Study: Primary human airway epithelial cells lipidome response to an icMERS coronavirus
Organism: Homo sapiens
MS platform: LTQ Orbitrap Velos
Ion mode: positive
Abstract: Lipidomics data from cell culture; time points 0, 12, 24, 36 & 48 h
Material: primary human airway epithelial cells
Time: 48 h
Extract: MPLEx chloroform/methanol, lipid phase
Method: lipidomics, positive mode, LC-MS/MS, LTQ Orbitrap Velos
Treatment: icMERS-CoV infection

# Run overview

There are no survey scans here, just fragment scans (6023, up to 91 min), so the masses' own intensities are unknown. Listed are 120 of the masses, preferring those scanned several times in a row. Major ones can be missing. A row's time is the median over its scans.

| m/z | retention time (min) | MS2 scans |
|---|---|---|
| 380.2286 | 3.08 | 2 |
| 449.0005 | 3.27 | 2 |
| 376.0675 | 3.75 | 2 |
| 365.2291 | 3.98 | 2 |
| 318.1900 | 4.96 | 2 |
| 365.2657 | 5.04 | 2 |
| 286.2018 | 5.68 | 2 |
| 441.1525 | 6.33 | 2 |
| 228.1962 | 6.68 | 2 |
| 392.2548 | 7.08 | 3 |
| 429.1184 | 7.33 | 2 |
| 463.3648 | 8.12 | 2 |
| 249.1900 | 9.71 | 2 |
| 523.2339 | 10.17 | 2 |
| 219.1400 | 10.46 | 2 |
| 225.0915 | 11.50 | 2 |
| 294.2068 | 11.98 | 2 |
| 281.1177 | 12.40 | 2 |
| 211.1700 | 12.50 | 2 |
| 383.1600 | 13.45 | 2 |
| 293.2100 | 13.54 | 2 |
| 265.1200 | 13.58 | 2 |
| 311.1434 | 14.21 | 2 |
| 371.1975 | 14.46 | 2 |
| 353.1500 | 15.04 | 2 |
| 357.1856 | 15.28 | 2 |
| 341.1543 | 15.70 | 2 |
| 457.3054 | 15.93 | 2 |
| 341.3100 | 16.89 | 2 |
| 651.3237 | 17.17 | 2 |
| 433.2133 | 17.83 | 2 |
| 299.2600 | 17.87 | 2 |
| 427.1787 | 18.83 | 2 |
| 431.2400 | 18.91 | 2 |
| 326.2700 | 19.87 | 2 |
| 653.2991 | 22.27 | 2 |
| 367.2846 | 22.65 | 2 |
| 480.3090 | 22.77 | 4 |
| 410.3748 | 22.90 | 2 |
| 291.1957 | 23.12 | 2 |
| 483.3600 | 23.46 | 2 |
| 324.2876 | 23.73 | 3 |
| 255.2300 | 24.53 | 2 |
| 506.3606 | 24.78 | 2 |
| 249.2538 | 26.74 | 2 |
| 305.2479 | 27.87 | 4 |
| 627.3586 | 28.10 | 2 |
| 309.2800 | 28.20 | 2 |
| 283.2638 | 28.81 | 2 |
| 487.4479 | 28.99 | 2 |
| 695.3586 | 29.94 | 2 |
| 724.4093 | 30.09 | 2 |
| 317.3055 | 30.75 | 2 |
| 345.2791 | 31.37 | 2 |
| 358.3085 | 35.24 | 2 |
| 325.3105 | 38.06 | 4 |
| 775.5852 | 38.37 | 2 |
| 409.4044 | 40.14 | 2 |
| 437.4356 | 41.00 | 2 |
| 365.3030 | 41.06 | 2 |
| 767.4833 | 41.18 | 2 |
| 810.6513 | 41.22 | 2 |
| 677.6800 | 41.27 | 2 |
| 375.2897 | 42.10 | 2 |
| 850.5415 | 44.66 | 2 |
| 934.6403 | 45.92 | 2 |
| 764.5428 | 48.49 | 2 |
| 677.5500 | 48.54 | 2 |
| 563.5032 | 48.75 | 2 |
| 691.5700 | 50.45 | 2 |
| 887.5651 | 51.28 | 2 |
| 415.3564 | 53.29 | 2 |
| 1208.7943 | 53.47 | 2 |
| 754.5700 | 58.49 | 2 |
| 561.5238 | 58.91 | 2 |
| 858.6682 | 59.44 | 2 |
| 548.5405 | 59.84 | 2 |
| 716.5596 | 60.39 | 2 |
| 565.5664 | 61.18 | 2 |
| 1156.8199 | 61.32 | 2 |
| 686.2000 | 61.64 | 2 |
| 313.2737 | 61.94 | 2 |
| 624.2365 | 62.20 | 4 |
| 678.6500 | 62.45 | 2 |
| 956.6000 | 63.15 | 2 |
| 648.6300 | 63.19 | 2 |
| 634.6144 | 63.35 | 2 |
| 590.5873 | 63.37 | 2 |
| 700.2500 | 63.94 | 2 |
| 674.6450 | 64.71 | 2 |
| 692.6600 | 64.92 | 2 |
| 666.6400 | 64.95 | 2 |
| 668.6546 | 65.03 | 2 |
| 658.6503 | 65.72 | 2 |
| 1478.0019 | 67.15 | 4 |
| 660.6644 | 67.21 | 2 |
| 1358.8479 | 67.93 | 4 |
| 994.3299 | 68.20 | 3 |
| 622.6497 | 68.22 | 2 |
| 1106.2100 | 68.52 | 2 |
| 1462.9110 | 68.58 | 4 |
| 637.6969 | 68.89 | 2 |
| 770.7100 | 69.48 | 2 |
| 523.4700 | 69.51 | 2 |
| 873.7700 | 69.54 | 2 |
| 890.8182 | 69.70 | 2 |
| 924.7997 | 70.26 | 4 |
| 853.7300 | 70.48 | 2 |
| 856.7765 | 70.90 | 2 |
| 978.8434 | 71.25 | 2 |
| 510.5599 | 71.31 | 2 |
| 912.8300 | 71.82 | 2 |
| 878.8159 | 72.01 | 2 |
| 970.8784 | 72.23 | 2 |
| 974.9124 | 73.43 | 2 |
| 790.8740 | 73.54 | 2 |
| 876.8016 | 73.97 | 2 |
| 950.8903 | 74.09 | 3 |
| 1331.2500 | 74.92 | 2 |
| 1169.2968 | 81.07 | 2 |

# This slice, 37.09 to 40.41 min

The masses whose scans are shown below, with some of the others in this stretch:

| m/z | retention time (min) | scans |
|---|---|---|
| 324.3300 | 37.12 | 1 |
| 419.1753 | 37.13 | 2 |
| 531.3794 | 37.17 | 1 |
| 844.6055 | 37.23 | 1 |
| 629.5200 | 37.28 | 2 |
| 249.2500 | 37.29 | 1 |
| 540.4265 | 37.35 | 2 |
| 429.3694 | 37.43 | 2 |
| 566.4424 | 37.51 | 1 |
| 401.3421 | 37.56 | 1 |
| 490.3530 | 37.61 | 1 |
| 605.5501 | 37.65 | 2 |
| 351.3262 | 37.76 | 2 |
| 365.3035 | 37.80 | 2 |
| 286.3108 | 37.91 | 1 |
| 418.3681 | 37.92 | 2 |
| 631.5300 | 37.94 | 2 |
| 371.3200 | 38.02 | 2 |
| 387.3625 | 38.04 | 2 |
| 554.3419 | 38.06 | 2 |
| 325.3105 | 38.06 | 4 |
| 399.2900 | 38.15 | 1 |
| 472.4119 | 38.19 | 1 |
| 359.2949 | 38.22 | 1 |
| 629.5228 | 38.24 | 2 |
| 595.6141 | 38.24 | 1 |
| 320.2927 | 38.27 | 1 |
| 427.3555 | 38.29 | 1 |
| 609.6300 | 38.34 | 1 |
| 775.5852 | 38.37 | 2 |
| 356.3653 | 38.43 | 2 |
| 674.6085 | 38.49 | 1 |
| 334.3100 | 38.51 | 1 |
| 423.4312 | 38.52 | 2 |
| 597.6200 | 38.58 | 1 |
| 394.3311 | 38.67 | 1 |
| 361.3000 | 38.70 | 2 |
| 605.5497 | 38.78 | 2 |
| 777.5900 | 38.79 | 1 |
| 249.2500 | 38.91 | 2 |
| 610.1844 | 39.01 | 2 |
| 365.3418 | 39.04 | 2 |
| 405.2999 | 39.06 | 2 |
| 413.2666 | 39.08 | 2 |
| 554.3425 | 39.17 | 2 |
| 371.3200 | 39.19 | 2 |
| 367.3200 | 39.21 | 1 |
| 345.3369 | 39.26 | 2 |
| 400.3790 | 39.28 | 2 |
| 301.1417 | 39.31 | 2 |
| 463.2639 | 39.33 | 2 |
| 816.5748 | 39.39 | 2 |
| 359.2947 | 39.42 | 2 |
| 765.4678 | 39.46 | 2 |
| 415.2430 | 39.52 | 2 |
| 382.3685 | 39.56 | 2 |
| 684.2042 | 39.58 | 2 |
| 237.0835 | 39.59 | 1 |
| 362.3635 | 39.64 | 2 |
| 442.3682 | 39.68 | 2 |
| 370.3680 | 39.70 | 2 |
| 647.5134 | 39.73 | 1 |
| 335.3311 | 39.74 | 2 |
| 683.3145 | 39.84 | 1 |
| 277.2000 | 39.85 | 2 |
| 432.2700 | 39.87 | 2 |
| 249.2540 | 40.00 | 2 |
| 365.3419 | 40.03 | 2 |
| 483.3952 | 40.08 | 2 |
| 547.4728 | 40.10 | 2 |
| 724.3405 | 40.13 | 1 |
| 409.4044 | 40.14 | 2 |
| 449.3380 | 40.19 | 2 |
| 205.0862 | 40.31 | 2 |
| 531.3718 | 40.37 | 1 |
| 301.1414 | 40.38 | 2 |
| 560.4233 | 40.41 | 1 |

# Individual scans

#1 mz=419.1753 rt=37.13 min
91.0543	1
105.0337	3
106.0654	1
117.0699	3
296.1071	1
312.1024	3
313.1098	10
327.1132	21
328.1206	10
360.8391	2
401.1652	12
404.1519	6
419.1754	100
C28H22N2O2, seen as [M+H]+. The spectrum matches 1,4-bis(p-tolylamino)anthraquinone, Cc1ccc(Nc2ccc(Nc3ccc(C)cc3)c3c2C(=O)c2ccccc2C3=O)cc1 (MSI level 2).
Peaks:
- 419.1754 = C28H23N2O2+ (precursor)
- 404.1519 = C27H20N2O2+•
- 401.1652 = C28H21N2O+ loss of H2O
- 328.1206 = C21H16N2O2+•
- 327.1132 = C21H15N2O2+ from *Nc1ccc(Nc2ccc(C)cc2)c2c1C(=O)c1ccccc1C2=O
- 313.1098 = C21H15NO2+•
- 312.1024 = C21H14NO2+ from *c1ccc(Nc2ccc(C)cc2)c2c1C(=O)c1ccccc1C2=O
- 296.1071 = C21H14NO+

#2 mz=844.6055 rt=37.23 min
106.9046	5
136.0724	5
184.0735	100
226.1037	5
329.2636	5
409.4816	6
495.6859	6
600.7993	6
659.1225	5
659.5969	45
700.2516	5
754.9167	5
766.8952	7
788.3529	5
Lipid: PS 40:2 (C46H86NO10P, [M+H]+).
Peaks:
- 659.5969 = C43H79O4+

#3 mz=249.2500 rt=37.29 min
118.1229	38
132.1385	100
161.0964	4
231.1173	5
Formula: undetermined. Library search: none.

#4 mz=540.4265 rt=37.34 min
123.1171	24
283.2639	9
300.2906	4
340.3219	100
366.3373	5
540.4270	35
Composition C31H58NO6+; not identified further. Confidence 0.99. Likely class: Fatty Acyls.
Peaks:
- 540.4270 = C31H58NO6+ (precursor)
- 366.3373 = C23H44NO2+
- 340.3219 = C21H42NO2+
- 300.2906 = C18H38NO2+
- 283.2639 = C18H35O2+
- 123.1171 = C9H15+

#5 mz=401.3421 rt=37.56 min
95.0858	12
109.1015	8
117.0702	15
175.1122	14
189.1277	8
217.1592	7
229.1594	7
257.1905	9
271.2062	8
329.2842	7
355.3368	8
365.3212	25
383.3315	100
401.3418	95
Composition C27H45O2+; not identified further. Confidence 1.00. Likely class: Steroids and steroid derivatives.
Peaks:
- 401.3418 = C27H45O2+ (precursor)
- 383.3315 = C27H43O+ loss of H2O
- 365.3212 = C27H41+ loss of 2 H2O
- 355.3368 = C26H43+ loss of CH2O2
- 329.2842 = C23H37O+ loss of C4H8O
- 271.2062 = C19H27O+
- 257.1905 = C18H25O+
- 229.1594 = C16H21O+
- 217.1592 = C15H21O+
- 189.1277 = C13H17O+
- 175.1122 = C12H15O+
- 117.0702 = C9H9+
- 109.1015 = C8H13+
- 95.0858 = C7H11+

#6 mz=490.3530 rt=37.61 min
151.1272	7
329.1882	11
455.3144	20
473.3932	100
Tentative composition C29H48NO5+. This scan alone may not settle the call. Some main peaks are unassigned, so the spectrum may be mixed.

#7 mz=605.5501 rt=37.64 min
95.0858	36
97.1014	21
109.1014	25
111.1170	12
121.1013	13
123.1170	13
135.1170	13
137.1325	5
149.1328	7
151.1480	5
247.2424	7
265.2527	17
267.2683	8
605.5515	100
Composition C39H73O4+; not identified further. Confidence 1.00. Likely class: Glycerolipids.
Peaks:
- 605.5515 = C39H73O4+ (precursor)
- 267.2683 = C18H35O+
- 265.2527 = C18H33O+
- 247.2424 = C18H31+
- 151.1480 = C11H19+
- 149.1328 = C11H17+
- 137.1325 = C10H17+
- 135.1170 = C10H15+
- 123.1170 = C9H15+
- 121.1013 = C9H13+
- 111.1170 = C8H15+
- 109.1014 = C8H13+
- 97.1014 = C7H13+
- 95.0858 = C7H11+

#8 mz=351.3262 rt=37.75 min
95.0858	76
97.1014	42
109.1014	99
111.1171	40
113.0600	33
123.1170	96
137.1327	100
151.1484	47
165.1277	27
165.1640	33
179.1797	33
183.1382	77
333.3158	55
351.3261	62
Composition C23H43O2+; not identified further. Confidence 0.98.
Peaks:
- 351.3261 = C23H43O2+ (precursor)
- 333.3158 = C23H41O+ loss of H2O
- 183.1382 = C11H19O2+
- 179.1797 = C13H23+
- 165.1640 = C12H21+
- 165.1277 = C11H17O+
- 151.1484 = C11H19+
- 137.1327 = C10H17+
- 123.1170 = C9H15+
- 113.0600 = C6H9O2+
- 111.1171 = C8H15+
- 109.1014 = C8H13+
- 97.1014 = C7H13+
- 95.0858 = C7H11+

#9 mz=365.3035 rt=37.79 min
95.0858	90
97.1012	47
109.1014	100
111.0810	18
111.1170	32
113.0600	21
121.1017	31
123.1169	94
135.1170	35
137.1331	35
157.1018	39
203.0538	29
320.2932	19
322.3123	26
Composition C23H41O3+; not identified further. Confidence 0.98.
Peaks:
- 157.1018 = C12H13+
- 137.1331 = C10H17+
- 135.1170 = C10H15+
- 123.1169 = C9H15+
- 121.1017 = C9H13+
- 113.0600 = C6H9O2+
- 111.1170 = C8H15+
- 111.0810 = C7H11O+
- 109.1014 = C8H13+
- 97.1012 = C7H13+
- 95.0858 = C7H11+

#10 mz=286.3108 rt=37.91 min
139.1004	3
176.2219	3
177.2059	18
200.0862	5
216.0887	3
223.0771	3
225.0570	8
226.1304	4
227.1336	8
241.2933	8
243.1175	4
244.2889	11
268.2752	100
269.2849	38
Composition C18H40NO+; not identified further. Confidence 0.95.
Peaks:
- 269.2849 = C18H37O+ loss of NH3

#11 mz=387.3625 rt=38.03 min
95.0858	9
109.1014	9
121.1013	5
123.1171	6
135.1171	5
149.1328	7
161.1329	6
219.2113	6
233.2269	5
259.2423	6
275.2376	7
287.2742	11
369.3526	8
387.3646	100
Composition C27H47O+; not identified further. Confidence 1.00. Likely class: Steroids and steroid derivatives.
Peaks:
- 387.3646 = C27H47O+ (precursor)
- 369.3526 = C27H45+ loss of H2O
- 287.2742 = C21H35+
- 275.2376 = C19H31O+
- 259.2423 = C19H31+
- 233.2269 = C17H29+
- 219.2113 = C16H27+
- 161.1329 = C12H17+
- 149.1328 = C11H17+
- 135.1171 = C10H15+
- 123.1171 = C9H15+
- 121.1013 = C9H13+
- 109.1014 = C8H13+
- 95.0858 = C7H11+

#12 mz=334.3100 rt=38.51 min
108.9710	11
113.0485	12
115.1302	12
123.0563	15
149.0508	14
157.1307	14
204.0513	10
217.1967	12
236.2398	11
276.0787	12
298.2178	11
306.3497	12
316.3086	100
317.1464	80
Formula: undetermined. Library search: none.

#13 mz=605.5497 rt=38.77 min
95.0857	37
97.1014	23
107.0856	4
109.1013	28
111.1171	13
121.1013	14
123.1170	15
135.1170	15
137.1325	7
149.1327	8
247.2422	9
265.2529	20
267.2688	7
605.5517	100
Composition C39H73O4+; not identified further. Confidence 1.00.
Peaks:
- 605.5517 = C39H73O4+ (precursor)
- 267.2688 = C18H35O+
- 265.2529 = C18H33O+
- 247.2422 = C18H31+
- 149.1327 = C11H17+
- 137.1325 = C10H17+
- 135.1170 = C10H15+
- 123.1170 = C9H15+
- 121.1013 = C9H13+
- 111.1171 = C8H15+
- 109.1013 = C8H13+
- 107.0856 = C8H11+
- 97.1014 = C7H13+
- 95.0857 = C7H11+

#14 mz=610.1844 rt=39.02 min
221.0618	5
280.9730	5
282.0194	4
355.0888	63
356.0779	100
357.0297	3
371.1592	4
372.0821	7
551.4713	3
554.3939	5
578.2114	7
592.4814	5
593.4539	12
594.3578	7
Likely siloxane background ion. This scan alone may not settle the call. Confidence 0.93.

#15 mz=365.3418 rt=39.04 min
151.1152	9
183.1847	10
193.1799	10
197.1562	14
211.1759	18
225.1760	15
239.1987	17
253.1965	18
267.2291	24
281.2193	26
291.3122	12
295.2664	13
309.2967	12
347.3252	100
Composition C24H45O2+; not identified further. This scan alone may not settle the call. Some main peaks are unassigned, so the spectrum may be mixed.

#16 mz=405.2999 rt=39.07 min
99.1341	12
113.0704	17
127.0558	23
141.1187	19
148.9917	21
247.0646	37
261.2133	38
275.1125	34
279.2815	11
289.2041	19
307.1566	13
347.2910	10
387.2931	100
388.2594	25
Tentative composition C25H41O4+. Some main peaks are unassigned, so the spectrum may be mixed.

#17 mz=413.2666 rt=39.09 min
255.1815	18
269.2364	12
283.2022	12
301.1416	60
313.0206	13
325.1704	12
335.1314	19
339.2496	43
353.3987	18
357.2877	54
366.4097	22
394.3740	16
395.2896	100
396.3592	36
Tentative composition C24H38NaO4+.

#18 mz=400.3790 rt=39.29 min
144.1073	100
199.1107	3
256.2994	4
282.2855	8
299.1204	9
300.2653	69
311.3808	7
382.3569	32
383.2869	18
Composition C24H50NO3+; not identified further. Some main peaks are unassigned, so the spectrum may be mixed.

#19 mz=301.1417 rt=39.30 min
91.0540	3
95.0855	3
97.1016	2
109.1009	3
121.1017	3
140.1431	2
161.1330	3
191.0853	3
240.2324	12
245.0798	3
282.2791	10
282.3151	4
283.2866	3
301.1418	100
Losses from the precursor: C4H8 to 245.0798. Low-mass fragments fit 161.1330 C12H17+, 140.1431 C9H18N+, 121.1017 C9H13+, 109.1009 C8H13+, 97.1016 C7H13+, 95.0855 C7H11+, 91.0540 C7H7+. Formula: undetermined. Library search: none.

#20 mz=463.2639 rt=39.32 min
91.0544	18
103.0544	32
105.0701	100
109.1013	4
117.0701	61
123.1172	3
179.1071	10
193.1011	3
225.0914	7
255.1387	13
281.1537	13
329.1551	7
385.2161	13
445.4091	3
Losses from the precursor: C6H6 to 385.2161. Low-mass fragments fit 117.0701 C9H9+, 105.0701 C8H9+, 103.0544 C8H7+, 91.0544 C7H7+. Formula candidates: C33H35O2+ 0.34. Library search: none.

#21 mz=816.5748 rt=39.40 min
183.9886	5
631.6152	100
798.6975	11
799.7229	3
Composition C44H83NO10P+; not identified further. This scan alone may not settle the call.

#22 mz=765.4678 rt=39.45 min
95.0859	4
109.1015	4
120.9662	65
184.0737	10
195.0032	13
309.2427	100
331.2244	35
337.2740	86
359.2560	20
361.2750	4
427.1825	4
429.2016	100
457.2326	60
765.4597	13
Tentative composition C40H71NaO10P+.
Peaks:
- 457.2326 = C21H39NaO7P+
- 429.2016 = C19H35NaO7P+
- 359.2560 = C21H36NaO3+
- 337.2740 = C21H37O3+
- 331.2244 = C19H32NaO3+
- 309.2427 = C19H33O3+
- 195.0032 = C3H9NaO6P+
- 109.1015 = C8H13+
- 95.0859 = C7H11+

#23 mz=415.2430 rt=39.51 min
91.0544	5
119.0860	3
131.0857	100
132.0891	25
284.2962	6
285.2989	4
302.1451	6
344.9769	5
Low-mass fragments fit 131.0857 C10H11+. Formula candidates: C20H35N2O7+ 0.10. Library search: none.

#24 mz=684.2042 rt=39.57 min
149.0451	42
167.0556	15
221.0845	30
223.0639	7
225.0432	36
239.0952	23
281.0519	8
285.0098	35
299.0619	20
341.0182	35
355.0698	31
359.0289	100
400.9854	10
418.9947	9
Likely siloxane background ion. Confidence 0.95.

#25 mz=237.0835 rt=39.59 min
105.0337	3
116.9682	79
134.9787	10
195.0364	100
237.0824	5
Likely inorganic or metal-containing ion. Confidence 0.93.

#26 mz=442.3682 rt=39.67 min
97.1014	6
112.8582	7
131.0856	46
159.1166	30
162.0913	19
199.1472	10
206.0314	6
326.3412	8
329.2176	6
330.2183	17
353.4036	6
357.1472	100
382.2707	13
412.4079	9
Low-mass fragments fit 159.1166 C12H15+, 131.0856 C10H11+, 97.1014 C7H13+. Formula: undetermined. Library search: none.

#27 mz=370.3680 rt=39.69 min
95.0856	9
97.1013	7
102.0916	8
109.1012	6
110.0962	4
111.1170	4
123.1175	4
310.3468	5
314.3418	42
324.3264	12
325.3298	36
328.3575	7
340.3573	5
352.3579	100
Tentative composition C23H48NO2+. This scan alone may not settle the call. Confidence 0.71.
Peaks:
- 352.3579 = C23H46NO+ loss of H2O
- 340.3573 = C22H46NO+ loss of CH2O
- 328.3575 = C21H46NO+ loss of C2H2O
- 324.3264 = C21H42NO+ loss of C2H6O
- 314.3418 = C20H44NO+ loss of C3H4O
- 310.3468 = C21H44N+ loss of C2H4O2
- 123.1175 = C9H15+
- 111.1170 = C8H15+
- 109.1012 = C8H13+
- 102.0916 = C5H12NO+
- 97.1013 = C7H13+
- 95.0856 = C7H11+

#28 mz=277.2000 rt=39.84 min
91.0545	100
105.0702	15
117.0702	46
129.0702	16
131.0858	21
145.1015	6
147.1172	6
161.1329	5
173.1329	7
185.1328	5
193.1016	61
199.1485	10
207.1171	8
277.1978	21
Low-mass fragments fit 173.1329 C13H17+, 147.1172 C11H15+, 145.1015 C11H13+, 131.0858 C10H11+, 117.0702 C9H9+, 105.0702 C8H9+, 91.0545 C7H7+. Formula: undetermined. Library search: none.

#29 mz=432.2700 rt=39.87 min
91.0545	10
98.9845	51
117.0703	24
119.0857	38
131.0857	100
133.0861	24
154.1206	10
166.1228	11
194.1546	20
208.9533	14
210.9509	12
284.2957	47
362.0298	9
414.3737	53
Low-mass fragments fit 131.0857 C10H11+, 119.0857 C9H11+, 117.0703 C9H9+, 91.0545 C7H7+. Formula: undetermined. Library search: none.

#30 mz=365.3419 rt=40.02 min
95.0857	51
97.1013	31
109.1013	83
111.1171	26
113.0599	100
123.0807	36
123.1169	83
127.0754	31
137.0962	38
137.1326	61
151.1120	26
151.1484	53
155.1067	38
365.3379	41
Composition C24H45O2+; not identified further. Confidence 0.96.
Peaks:
- 365.3379 = C24H45O2+ (precursor)
- 155.1067 = C9H15O2+
- 151.1484 = C11H19+
- 151.1120 = C10H15O+
- 137.1326 = C10H17+
- 137.0962 = C9H13O+
- 127.0754 = C7H11O2+
- 123.1169 = C9H15+
- 123.0807 = C8H11O+
- 113.0599 = C6H9O2+
- 111.1171 = C8H15+
- 109.1013 = C8H13+
- 97.1013 = C7H13+
- 95.0857 = C7H11+

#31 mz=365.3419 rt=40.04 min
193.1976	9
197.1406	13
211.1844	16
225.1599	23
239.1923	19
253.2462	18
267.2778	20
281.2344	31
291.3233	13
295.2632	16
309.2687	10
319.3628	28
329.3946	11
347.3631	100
Composition C24H45O2+; not identified further. This scan alone may not settle the call. Some main peaks are unassigned, so the spectrum may be mixed.

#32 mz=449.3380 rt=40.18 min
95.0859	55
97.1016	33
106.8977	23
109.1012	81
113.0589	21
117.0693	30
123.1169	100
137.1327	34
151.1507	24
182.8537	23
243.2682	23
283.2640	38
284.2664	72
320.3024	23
Tentative composition C26H45N2O4+. This scan alone may not settle the call. Confidence 0.77.
Peaks:
- 283.2640 = C18H35O2+
- 243.2682 = C16H35O+
- 137.1327 = C10H17+
- 123.1169 = C9H15+
- 117.0693 = C9H9+
- 109.1012 = C8H13+
- 97.1016 = C7H13+
- 95.0859 = C7H11+

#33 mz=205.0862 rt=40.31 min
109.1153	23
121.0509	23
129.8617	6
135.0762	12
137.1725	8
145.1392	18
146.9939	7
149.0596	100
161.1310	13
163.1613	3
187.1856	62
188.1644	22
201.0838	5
Tentative composition C12H13O3+. Some main peaks are unassigned, so the spectrum may be mixed.

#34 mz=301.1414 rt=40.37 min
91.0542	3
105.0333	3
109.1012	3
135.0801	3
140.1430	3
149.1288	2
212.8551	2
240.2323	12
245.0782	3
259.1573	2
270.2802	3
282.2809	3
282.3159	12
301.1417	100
Tentative composition C16H22NaO4+. The call may need more than this one scan.

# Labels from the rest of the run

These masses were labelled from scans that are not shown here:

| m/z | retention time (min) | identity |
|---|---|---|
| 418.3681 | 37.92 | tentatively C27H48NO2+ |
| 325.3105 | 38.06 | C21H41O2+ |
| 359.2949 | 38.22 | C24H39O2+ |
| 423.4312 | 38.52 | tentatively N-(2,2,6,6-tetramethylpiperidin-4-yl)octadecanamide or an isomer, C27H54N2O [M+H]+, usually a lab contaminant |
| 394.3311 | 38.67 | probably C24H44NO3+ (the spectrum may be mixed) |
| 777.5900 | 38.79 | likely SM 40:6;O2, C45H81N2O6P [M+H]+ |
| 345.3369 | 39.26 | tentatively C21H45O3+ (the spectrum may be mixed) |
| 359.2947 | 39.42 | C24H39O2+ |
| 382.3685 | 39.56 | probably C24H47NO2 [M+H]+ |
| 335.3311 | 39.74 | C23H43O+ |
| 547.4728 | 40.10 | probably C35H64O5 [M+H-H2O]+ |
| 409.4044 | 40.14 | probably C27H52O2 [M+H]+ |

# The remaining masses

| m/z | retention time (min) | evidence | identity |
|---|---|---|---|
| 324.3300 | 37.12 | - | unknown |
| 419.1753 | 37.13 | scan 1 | putatively 1,4-bis(p-tolylamino)anthraquinone, C28H22N2O2 [M+H]+ |
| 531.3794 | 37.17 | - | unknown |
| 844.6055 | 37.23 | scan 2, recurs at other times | PS 40:2, C46H86NO10P [M+H]+ (perhaps background, or a peak's tail) |
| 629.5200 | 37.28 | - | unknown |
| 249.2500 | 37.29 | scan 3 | unknown |
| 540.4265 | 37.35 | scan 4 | C31H58NO6+ |
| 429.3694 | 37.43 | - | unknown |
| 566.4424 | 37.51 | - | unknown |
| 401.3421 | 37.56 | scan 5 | C27H45O2+ |
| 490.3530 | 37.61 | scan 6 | tentatively C29H48NO5+ (the spectrum may be mixed) |
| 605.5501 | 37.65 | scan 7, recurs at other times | C39H73O4+ (perhaps background, or a peak's tail) |
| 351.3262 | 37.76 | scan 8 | C23H43O2+ |
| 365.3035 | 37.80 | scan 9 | C23H41O3+ |
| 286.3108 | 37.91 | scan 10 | C18H40NO+ |
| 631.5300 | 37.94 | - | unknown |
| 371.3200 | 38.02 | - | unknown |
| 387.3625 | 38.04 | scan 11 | C27H47O+ |
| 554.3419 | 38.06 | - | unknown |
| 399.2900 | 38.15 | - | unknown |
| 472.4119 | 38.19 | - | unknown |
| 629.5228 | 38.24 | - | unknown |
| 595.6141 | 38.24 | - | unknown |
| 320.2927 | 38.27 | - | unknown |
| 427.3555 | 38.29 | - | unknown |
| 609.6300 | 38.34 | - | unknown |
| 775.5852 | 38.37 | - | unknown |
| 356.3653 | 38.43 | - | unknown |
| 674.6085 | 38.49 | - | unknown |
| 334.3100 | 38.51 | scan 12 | unknown |
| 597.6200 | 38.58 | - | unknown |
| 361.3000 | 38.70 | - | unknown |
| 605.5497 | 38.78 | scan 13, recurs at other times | C39H73O4+ (perhaps background, or a peak's tail) |
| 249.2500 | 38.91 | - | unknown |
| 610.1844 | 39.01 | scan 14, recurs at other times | probably a siloxane background ion (perhaps background, or a peak's tail) |
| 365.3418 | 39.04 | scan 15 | probably C24H45O2+ (the spectrum may be mixed) |
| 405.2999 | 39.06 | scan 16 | tentatively C25H41O4+ (the spectrum may be mixed) |
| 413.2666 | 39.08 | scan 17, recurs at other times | tentatively C24H38NaO4+ (perhaps background, or a peak's tail) |
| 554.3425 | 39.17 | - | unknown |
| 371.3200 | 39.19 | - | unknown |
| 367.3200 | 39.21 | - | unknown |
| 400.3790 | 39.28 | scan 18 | probably C24H50NO3+ (the spectrum may be mixed) |
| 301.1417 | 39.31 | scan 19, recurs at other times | unknown (perhaps background, or a peak's tail) |
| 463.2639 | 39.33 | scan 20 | unknown |
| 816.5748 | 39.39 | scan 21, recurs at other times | probably C44H83NO10P+ (perhaps background, or a peak's tail) |
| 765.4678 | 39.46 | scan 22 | tentatively C40H71NaO10P+ |
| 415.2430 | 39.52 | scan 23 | unknown |
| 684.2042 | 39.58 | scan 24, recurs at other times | probably a siloxane background ion (perhaps background, or a peak's tail) |
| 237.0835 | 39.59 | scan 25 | probably an inorganic or metal-containing ion |
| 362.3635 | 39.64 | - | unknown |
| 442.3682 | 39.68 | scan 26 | unknown |
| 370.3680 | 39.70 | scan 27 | tentatively C23H48NO2+ |
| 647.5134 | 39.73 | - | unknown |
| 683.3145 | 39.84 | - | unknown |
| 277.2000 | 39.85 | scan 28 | unknown |
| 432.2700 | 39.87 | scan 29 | unknown |
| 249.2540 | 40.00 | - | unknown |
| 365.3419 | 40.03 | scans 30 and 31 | C24H45O2+ |
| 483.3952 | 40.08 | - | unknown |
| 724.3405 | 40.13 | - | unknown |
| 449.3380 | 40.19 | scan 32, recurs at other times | tentatively C26H45N2O4+ (perhaps background, or a peak's tail) |
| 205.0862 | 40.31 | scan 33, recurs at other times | tentatively C12H13O3+ (the spectrum may be mixed) (perhaps background, or a peak's tail) |
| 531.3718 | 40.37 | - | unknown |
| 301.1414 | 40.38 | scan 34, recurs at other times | tentatively C16H22NaO4+ (perhaps background, or a peak's tail) |
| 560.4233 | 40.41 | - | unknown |